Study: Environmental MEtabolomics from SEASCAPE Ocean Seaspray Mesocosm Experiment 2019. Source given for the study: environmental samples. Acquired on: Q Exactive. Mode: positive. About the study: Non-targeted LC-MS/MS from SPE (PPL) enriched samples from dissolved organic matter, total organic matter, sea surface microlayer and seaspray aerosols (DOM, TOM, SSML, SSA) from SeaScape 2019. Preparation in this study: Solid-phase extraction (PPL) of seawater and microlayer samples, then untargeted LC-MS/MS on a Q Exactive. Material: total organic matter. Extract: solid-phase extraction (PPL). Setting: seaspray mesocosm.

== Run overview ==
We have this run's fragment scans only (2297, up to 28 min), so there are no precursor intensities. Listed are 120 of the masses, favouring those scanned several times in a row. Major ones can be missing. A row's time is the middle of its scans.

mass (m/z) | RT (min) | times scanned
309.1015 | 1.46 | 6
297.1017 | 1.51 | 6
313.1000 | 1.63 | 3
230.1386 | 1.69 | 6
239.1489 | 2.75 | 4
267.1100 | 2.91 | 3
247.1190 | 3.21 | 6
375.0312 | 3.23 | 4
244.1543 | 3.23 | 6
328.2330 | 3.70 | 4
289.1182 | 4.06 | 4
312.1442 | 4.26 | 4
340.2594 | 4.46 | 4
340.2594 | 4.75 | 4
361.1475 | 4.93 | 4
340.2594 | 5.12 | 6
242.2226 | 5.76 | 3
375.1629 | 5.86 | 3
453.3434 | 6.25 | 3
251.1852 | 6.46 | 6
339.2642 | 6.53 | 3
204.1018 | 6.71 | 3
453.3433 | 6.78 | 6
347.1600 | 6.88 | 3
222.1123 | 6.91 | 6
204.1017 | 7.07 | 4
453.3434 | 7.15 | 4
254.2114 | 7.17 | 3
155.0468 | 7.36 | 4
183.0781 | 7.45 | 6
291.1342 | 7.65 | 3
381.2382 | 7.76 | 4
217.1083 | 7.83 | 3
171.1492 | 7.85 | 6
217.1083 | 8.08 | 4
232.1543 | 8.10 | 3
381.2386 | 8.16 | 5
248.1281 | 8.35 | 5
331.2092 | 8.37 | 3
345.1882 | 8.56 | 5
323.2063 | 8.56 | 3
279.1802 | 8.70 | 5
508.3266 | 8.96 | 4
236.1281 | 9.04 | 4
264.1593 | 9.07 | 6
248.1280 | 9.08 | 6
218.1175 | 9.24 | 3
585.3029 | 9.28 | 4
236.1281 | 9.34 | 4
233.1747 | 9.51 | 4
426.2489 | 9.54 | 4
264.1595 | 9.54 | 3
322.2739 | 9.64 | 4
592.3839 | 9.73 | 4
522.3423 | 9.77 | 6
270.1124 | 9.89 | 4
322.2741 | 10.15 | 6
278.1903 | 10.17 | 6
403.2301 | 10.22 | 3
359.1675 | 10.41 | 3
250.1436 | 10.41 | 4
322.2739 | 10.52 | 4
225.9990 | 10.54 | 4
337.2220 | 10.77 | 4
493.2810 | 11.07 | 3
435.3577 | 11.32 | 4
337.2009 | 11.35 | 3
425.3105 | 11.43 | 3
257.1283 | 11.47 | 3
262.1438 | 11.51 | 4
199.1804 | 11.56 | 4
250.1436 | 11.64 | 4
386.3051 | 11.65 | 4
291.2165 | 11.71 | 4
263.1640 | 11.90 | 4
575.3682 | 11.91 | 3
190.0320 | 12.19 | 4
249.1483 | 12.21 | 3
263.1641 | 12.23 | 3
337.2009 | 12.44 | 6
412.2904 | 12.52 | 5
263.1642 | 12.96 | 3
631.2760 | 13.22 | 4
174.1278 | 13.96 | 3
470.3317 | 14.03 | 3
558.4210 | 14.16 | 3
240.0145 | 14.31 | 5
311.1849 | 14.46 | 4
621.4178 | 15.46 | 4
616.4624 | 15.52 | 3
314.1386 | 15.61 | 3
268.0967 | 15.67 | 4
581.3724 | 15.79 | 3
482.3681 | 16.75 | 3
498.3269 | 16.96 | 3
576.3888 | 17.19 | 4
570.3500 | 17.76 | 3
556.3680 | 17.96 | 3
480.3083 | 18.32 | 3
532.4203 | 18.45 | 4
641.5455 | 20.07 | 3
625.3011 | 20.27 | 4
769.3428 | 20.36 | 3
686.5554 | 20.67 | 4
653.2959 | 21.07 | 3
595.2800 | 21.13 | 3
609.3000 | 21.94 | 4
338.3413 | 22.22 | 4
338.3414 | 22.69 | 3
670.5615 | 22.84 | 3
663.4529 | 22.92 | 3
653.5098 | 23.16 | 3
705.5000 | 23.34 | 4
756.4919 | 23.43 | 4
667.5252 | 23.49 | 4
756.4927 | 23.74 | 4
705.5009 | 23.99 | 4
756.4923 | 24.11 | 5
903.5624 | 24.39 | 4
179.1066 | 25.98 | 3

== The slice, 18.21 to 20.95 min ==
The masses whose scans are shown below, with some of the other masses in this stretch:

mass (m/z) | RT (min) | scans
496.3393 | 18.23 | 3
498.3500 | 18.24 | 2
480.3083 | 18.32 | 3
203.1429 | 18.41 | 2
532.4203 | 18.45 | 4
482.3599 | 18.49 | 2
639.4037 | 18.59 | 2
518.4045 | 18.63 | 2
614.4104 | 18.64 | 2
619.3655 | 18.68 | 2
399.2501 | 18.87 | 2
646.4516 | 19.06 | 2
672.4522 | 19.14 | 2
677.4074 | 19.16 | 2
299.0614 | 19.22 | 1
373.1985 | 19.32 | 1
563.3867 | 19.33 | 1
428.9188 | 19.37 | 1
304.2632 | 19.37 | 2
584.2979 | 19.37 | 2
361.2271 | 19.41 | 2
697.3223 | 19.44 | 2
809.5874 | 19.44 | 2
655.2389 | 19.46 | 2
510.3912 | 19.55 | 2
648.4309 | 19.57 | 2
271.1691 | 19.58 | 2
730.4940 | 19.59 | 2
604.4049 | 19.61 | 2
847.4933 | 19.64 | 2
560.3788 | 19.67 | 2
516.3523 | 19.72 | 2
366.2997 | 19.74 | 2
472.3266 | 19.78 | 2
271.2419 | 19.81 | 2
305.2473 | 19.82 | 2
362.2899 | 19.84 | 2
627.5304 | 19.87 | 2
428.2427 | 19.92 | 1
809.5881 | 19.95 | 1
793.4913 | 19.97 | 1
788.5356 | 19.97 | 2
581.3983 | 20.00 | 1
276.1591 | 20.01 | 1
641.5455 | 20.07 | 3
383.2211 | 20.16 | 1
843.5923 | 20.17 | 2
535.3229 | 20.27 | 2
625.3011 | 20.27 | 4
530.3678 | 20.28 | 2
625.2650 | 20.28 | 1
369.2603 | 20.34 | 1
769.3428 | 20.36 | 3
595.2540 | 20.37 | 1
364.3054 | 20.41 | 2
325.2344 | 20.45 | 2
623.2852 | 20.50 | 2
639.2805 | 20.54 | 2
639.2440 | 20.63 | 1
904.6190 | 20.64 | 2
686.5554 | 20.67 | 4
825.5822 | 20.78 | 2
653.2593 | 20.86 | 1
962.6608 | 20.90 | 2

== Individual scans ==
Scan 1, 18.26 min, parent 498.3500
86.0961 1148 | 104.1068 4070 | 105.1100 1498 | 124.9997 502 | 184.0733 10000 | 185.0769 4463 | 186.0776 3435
Low-mass fragments fit 104.1068 C5H14NO+, 86.0961 C5H12N+. Often a marker: 104.1068 (choline); isomers are possible.

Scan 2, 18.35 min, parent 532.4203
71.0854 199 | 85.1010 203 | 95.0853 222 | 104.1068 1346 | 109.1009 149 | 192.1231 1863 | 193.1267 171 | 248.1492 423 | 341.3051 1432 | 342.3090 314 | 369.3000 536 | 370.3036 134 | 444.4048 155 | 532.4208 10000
Low-mass fragments fit 109.1009 C8H13+, 104.1068 C5H14NO+, 95.0853 C7H11+, 85.1010 C6H13+, 71.0854 C5H11+. Often a marker: 104.1068 (choline); isomers are possible. Tentative formulas, best first: C29H58NO7+ 0.78.

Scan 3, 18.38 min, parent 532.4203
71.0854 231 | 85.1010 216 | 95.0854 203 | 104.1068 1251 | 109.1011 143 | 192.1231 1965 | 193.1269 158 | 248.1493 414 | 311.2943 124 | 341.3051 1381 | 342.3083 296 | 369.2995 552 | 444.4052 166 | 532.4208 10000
Low-mass fragments fit 109.1011 C8H13+, 104.1068 C5H14NO+, 95.0854 C7H11+, 85.1010 C6H13+, 71.0854 C5H11+. Often a marker: 104.1068 (choline); isomers are possible. Tentative formulas, best first: C29H58NO7+ 0.80.

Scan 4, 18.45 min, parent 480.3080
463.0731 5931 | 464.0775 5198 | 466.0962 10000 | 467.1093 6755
Ion formula probably C23H47NO7P+.

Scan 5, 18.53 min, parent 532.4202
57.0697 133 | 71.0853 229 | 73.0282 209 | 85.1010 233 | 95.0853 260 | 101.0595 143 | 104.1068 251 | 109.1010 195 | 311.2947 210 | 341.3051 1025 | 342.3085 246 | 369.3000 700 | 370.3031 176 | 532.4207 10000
Low-mass fragments fit 104.1068 C5H14NO+, 95.0853 C7H11+, 85.1010 C6H13+, 73.0282 C3H5O2+, 71.0853 C5H11+. Often a marker: 104.1068 (choline); isomers are possible. Tentative formulas, best first: C29H58NO7+ 0.80.

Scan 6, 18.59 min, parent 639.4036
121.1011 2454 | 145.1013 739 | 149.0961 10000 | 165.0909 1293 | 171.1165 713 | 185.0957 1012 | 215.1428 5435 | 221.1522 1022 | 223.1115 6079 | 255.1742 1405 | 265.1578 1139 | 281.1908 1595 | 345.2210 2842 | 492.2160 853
Ion formula probably C42H55O5+.

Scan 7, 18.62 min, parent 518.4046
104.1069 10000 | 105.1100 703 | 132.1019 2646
Tentatively LDGCC 18:0, CCCCCCCCCCCCCCCCCC(=O)OCC(O)COC(OCC[N+](C)(C)C)C(=O)[O-] or a related isomer (C28H55NO7, [M+H]+).

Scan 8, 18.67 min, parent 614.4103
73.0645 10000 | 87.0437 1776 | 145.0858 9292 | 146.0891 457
Likely formula C29H56O12 ([M+NH4]+, ion C29H60NO12+).

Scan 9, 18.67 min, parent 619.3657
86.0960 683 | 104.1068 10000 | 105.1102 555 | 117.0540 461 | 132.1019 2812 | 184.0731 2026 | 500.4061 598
Elutes with scan 8, and the two masses fit one molecule, C29H56O12, as [M+NH4]+ there and [M+Na]+ here. So this ion is probably C29H56NaO12+.

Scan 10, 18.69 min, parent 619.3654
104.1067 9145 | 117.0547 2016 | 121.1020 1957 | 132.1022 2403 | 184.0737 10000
Elutes with scan 8, and together they fit one molecule, C29H56O12, as [M+NH4]+ there and [M+Na]+ here. Without that clue: Low-mass fragments fit 132.1022 C6H14NO2+, 117.0547 C5H9O3+, 104.1067 C5H14NO+. Often a marker: 104.1067 (choline); isomers are possible.

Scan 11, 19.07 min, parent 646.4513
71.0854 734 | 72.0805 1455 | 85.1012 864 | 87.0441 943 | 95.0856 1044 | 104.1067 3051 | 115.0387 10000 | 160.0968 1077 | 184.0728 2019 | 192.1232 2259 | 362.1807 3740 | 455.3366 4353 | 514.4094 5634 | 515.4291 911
Losses from the precursor: C5H8O4 to 514.4094. Low-mass fragments fit 160.0968 C7H14NO3+, 115.0387 C5H7O3+, 104.1067 C5H14NO+, 95.0856 C7H11+, 72.0805 C4H10N+. Often a marker: 104.1067 (choline); isomers are possible. Tentative formulas, best first: C34H64NO10+ 0.79.

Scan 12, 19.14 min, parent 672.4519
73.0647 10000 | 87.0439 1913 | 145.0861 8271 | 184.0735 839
Likely formula C32H62O13 ([M+NH4]+, ion C32H66NO13+).

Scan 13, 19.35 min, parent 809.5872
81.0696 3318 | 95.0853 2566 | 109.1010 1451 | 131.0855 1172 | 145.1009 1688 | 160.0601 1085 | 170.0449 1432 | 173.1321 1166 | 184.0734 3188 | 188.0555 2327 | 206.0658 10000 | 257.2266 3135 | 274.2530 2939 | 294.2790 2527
Low-mass fragments fit 170.0449 C7H8NO4+, 145.1009 C11H13+, 109.1010 C8H13+, 95.0853 C7H11+, 81.0696 C6H9+.

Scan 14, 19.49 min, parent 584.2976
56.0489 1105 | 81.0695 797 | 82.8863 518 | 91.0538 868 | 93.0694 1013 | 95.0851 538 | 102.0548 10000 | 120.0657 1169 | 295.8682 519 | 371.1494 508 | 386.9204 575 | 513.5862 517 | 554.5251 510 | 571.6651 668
Ion formula probably C29H47NO9P+. A better scan would help confirm this.

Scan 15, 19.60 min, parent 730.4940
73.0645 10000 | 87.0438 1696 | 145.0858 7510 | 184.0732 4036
Low-mass fragments fit 145.0858 C7H13O3+, 87.0438 C4H7O2+, 73.0645 C4H9O+.

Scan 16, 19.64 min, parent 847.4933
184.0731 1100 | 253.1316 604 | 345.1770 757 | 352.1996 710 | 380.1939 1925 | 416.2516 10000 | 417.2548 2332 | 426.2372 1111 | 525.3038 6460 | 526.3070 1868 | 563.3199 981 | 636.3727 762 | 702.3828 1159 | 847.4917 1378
Likely formula C44H68N6O9 ([M+Na]+, ion C44H68N6NaO9+).

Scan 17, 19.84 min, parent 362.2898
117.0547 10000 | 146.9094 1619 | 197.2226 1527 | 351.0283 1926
Ion formula probably C19H40NO5+.

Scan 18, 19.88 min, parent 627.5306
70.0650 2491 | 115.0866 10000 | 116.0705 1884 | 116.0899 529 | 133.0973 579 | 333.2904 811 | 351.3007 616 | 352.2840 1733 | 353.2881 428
Likely formula C36H70N2O6 ([M+H]+, ion C36H71N2O6+). Class: Carboxylic acids and derivatives.

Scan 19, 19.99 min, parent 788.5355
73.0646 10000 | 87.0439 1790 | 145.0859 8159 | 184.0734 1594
Low-mass fragments fit 145.0859 C7H13O3+, 87.0439 C4H7O2+, 73.0646 C4H9O+.

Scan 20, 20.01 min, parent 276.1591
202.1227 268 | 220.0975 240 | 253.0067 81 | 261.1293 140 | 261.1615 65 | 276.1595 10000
Losses from the precursor: C4H8 to 220.0975. Likely formula C16H21NO3 ([M+H]+, ion C16H22NO3+).

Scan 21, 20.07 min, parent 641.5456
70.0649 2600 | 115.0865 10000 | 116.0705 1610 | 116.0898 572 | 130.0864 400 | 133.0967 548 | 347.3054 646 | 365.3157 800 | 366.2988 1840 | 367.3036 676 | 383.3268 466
Likely formula C37H72N2O6 ([M+H]+, ion C37H73N2O6+). Class: Carboxylic acids and derivatives.
Candidates for C37H72N2O6 [M+H]+, with the chance of each: CC(C)CCCCCCCCCCCC(CC(=O)NC(CCCN)C(=O)O)OC(=O)CC(O)CCCCCCCCCC(C)C (in silico) 0.12; CC(C)CCCCCCCCCCCC(O)CC(=O)NC(CCCN)C(=O)OC(CCCCCCCCCC(C)C)CC(=O)O (in silico) 0.04; something else 0.84

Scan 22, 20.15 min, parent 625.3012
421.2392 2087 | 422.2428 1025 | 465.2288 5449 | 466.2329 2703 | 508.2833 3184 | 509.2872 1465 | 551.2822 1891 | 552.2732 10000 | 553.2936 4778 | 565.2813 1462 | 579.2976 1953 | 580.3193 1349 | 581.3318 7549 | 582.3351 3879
Losses from the precursor: C2H4O2 to 565.2813. Likely formula C36H40N4O6 ([M+H]+, ion C36H41N4O6+). Class: Tetrapyrroles and derivatives.
Candidates for C36H40N4O6 [M+H]+, with the chance of each: C=CC1=C(C)C2=NC1=CC1=NC(=CC3=C(C)C(=C(O)O)C(=N3)C(CC(=O)OCC)=C3NC(=C2)C(C)C3CCC(=O)O)C(CC)=C1C 0.08; CCC1=C(C)C2=CC3=C(C=CO)C(C)(O)C(=CC4=NC(=CC5=NC(=CC1=N2)C(C)=C5CCC(=O)OC)C(CCC(=O)OC)=C4C)N3 0.06; something else 0.86

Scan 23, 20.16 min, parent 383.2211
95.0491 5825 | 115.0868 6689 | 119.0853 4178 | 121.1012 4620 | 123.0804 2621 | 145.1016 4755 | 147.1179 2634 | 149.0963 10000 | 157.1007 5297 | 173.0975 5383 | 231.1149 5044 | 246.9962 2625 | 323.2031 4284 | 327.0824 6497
Ion formula C24H31O4+; adduct and structure open.

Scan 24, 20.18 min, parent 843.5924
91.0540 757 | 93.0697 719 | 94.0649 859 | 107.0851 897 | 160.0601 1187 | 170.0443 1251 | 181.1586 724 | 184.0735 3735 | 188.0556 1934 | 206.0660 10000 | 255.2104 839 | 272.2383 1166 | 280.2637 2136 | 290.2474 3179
Low-mass fragments fit 107.0851 C8H11+, 94.0649 C6H8N+, 93.0697 C7H9+, 91.0540 C7H7+.

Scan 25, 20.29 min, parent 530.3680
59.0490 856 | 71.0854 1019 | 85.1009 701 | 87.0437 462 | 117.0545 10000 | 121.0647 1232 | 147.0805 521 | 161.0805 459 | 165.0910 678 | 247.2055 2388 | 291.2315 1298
Tentatively CCCCCCCCCc1ccc(OCCOCCOCCOCCOCCOCC(=O)OC)cc1 or a related isomer (C28H48O8, [M+NH4]+).
Candidates for C28H48O8 [M+NH4]+, with the chance of each: CCCCCCCCCc1ccc(OCCOCCOCCOCCOCCOCC(=O)OC)cc1 0.27; CCCCCCC(C)(C)c1ccc(OCCOCCOCCOCCOCCOCC(=O)OC)cc1 (in silico) 0.09; something else 0.64

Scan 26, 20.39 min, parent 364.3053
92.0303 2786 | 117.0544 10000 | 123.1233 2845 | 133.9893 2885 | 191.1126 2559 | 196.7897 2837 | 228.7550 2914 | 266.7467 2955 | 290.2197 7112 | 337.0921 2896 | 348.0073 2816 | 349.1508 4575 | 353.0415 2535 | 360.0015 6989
Ion formula probably C19H42NO5+. A better scan would help confirm this.

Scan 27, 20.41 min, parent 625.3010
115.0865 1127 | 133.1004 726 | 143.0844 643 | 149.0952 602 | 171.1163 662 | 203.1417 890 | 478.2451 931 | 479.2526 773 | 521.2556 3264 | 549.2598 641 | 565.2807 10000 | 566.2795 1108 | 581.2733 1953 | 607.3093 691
Losses from the precursor: C2H4O2 to 565.2807. Low-mass fragments fit 171.1163 C13H15+, 115.0865 C5H11N2O+.

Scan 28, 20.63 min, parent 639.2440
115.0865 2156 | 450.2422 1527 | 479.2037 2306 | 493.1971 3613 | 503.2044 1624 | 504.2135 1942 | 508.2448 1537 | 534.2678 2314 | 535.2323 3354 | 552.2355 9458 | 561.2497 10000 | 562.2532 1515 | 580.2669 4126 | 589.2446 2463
Low-mass fragments fit 115.0865 C5H11N2O+.

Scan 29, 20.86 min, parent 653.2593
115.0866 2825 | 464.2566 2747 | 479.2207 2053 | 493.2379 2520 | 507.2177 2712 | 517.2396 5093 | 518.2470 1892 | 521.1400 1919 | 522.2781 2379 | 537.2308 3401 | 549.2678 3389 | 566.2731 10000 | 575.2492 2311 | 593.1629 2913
Low-mass fragments fit 115.0866 C5H11N2O+.

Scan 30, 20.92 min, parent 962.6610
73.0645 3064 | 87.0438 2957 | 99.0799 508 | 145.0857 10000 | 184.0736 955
Low-mass fragments fit 145.0857 C7H13O3+, 99.0799 C6H11O+, 87.0438 C4H7O2+, 73.0645 C4H9O+.

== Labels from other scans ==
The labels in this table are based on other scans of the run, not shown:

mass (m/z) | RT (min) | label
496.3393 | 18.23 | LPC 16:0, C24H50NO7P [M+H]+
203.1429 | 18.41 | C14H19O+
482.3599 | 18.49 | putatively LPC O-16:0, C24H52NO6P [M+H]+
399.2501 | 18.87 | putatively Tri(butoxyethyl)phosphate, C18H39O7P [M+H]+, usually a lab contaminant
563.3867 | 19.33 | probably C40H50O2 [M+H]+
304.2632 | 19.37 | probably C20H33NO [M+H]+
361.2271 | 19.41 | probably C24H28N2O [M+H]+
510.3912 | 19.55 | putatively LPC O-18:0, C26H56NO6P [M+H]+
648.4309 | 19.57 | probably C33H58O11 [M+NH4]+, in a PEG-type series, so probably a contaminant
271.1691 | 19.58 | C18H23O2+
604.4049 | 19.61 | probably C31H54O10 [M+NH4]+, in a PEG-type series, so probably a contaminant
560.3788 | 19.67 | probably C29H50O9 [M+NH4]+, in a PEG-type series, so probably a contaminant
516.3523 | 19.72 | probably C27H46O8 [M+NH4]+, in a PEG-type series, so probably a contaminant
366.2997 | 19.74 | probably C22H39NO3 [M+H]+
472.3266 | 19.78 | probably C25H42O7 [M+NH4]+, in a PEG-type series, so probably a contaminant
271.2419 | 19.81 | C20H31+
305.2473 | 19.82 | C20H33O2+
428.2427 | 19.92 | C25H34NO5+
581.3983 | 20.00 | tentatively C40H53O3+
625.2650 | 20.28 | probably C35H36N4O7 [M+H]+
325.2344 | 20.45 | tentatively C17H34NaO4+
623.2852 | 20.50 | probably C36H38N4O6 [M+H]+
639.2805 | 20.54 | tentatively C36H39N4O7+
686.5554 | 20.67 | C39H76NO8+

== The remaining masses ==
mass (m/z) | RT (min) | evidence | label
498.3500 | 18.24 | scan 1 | not assigned
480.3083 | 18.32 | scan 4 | tentatively C23H47NO7P+
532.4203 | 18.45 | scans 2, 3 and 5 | not assigned
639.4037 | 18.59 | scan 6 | tentatively C42H55O5+
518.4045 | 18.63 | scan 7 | tentatively LDGCC 18:0 or an isomer, C28H55NO7 [M+H]+
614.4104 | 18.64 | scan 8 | probably C29H56O12 [M+NH4]+
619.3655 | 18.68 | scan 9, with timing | probably [M+Na]+ of the molecule that gives 614.4104 (C29H56O12)
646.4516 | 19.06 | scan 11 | not assigned
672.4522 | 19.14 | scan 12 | probably C32H62O13 [M+NH4]+
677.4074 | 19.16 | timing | probably [M+Na]+ of the molecule that gives 672.4522 (C32H62O13)
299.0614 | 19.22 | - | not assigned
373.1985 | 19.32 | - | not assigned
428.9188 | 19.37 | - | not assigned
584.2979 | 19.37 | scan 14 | tentatively C29H47NO9P+
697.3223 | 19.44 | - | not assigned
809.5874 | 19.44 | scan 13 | not assigned
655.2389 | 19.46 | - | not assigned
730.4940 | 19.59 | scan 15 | not assigned
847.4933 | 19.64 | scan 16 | probably C44H68N6O9 [M+Na]+
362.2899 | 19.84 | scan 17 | tentatively C19H40NO5+
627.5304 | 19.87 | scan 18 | probably C36H70N2O6 [M+H]+
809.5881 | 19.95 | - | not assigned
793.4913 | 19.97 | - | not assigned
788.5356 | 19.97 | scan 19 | not assigned
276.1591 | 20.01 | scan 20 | probably C16H21NO3 [M+H]+
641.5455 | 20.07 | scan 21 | probably C37H72N2O6 [M+H]+
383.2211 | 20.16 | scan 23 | probably C24H31O4+
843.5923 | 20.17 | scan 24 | not assigned
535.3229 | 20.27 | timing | probably [M+Na]+ of the molecule that gives 530.3678 (tentatively CCCCCCCCCc1ccc(OCCOCCOCCOCCOCCOCC(=O)OC)cc1 or an isomer), usually a lab contaminant
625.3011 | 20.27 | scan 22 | probably C36H40N4O6 [M+H]+
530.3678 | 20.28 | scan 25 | tentatively CCCCCCCCCc1ccc(OCCOCCOCCOCCOCCOCC(=O)OC)cc1 or an isomer, C28H48O8 [M+NH4]+, usually a lab contaminant
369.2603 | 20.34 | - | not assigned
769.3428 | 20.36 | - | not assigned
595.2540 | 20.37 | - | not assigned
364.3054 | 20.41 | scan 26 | tentatively C19H42NO5+
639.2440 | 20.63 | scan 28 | not assigned
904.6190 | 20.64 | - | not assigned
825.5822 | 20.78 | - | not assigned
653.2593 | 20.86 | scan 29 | not assigned
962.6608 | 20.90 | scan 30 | not assigned

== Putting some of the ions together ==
- At 18.64 min, 2 masses probably come from one molecule, C29H56O12: 614.4104 [M+NH4]+ and 619.3655 [M+Na]+.
- At 19.14 min, 2 masses probably come from one molecule, C32H62O13: 672.4522 [M+NH4]+ and 677.4074 [M+Na]+.
- At 20.28 min, 2 masses probably come from one molecule, tentatively CCCCCCCCCc1ccc(OCCOCCOCCOCCOCCOCC(=O)OC)cc1 or an isomer (C28H48O8), usually a lab contaminant: 530.3678 [M+NH4]+ and 535.3229 [M+Na]+.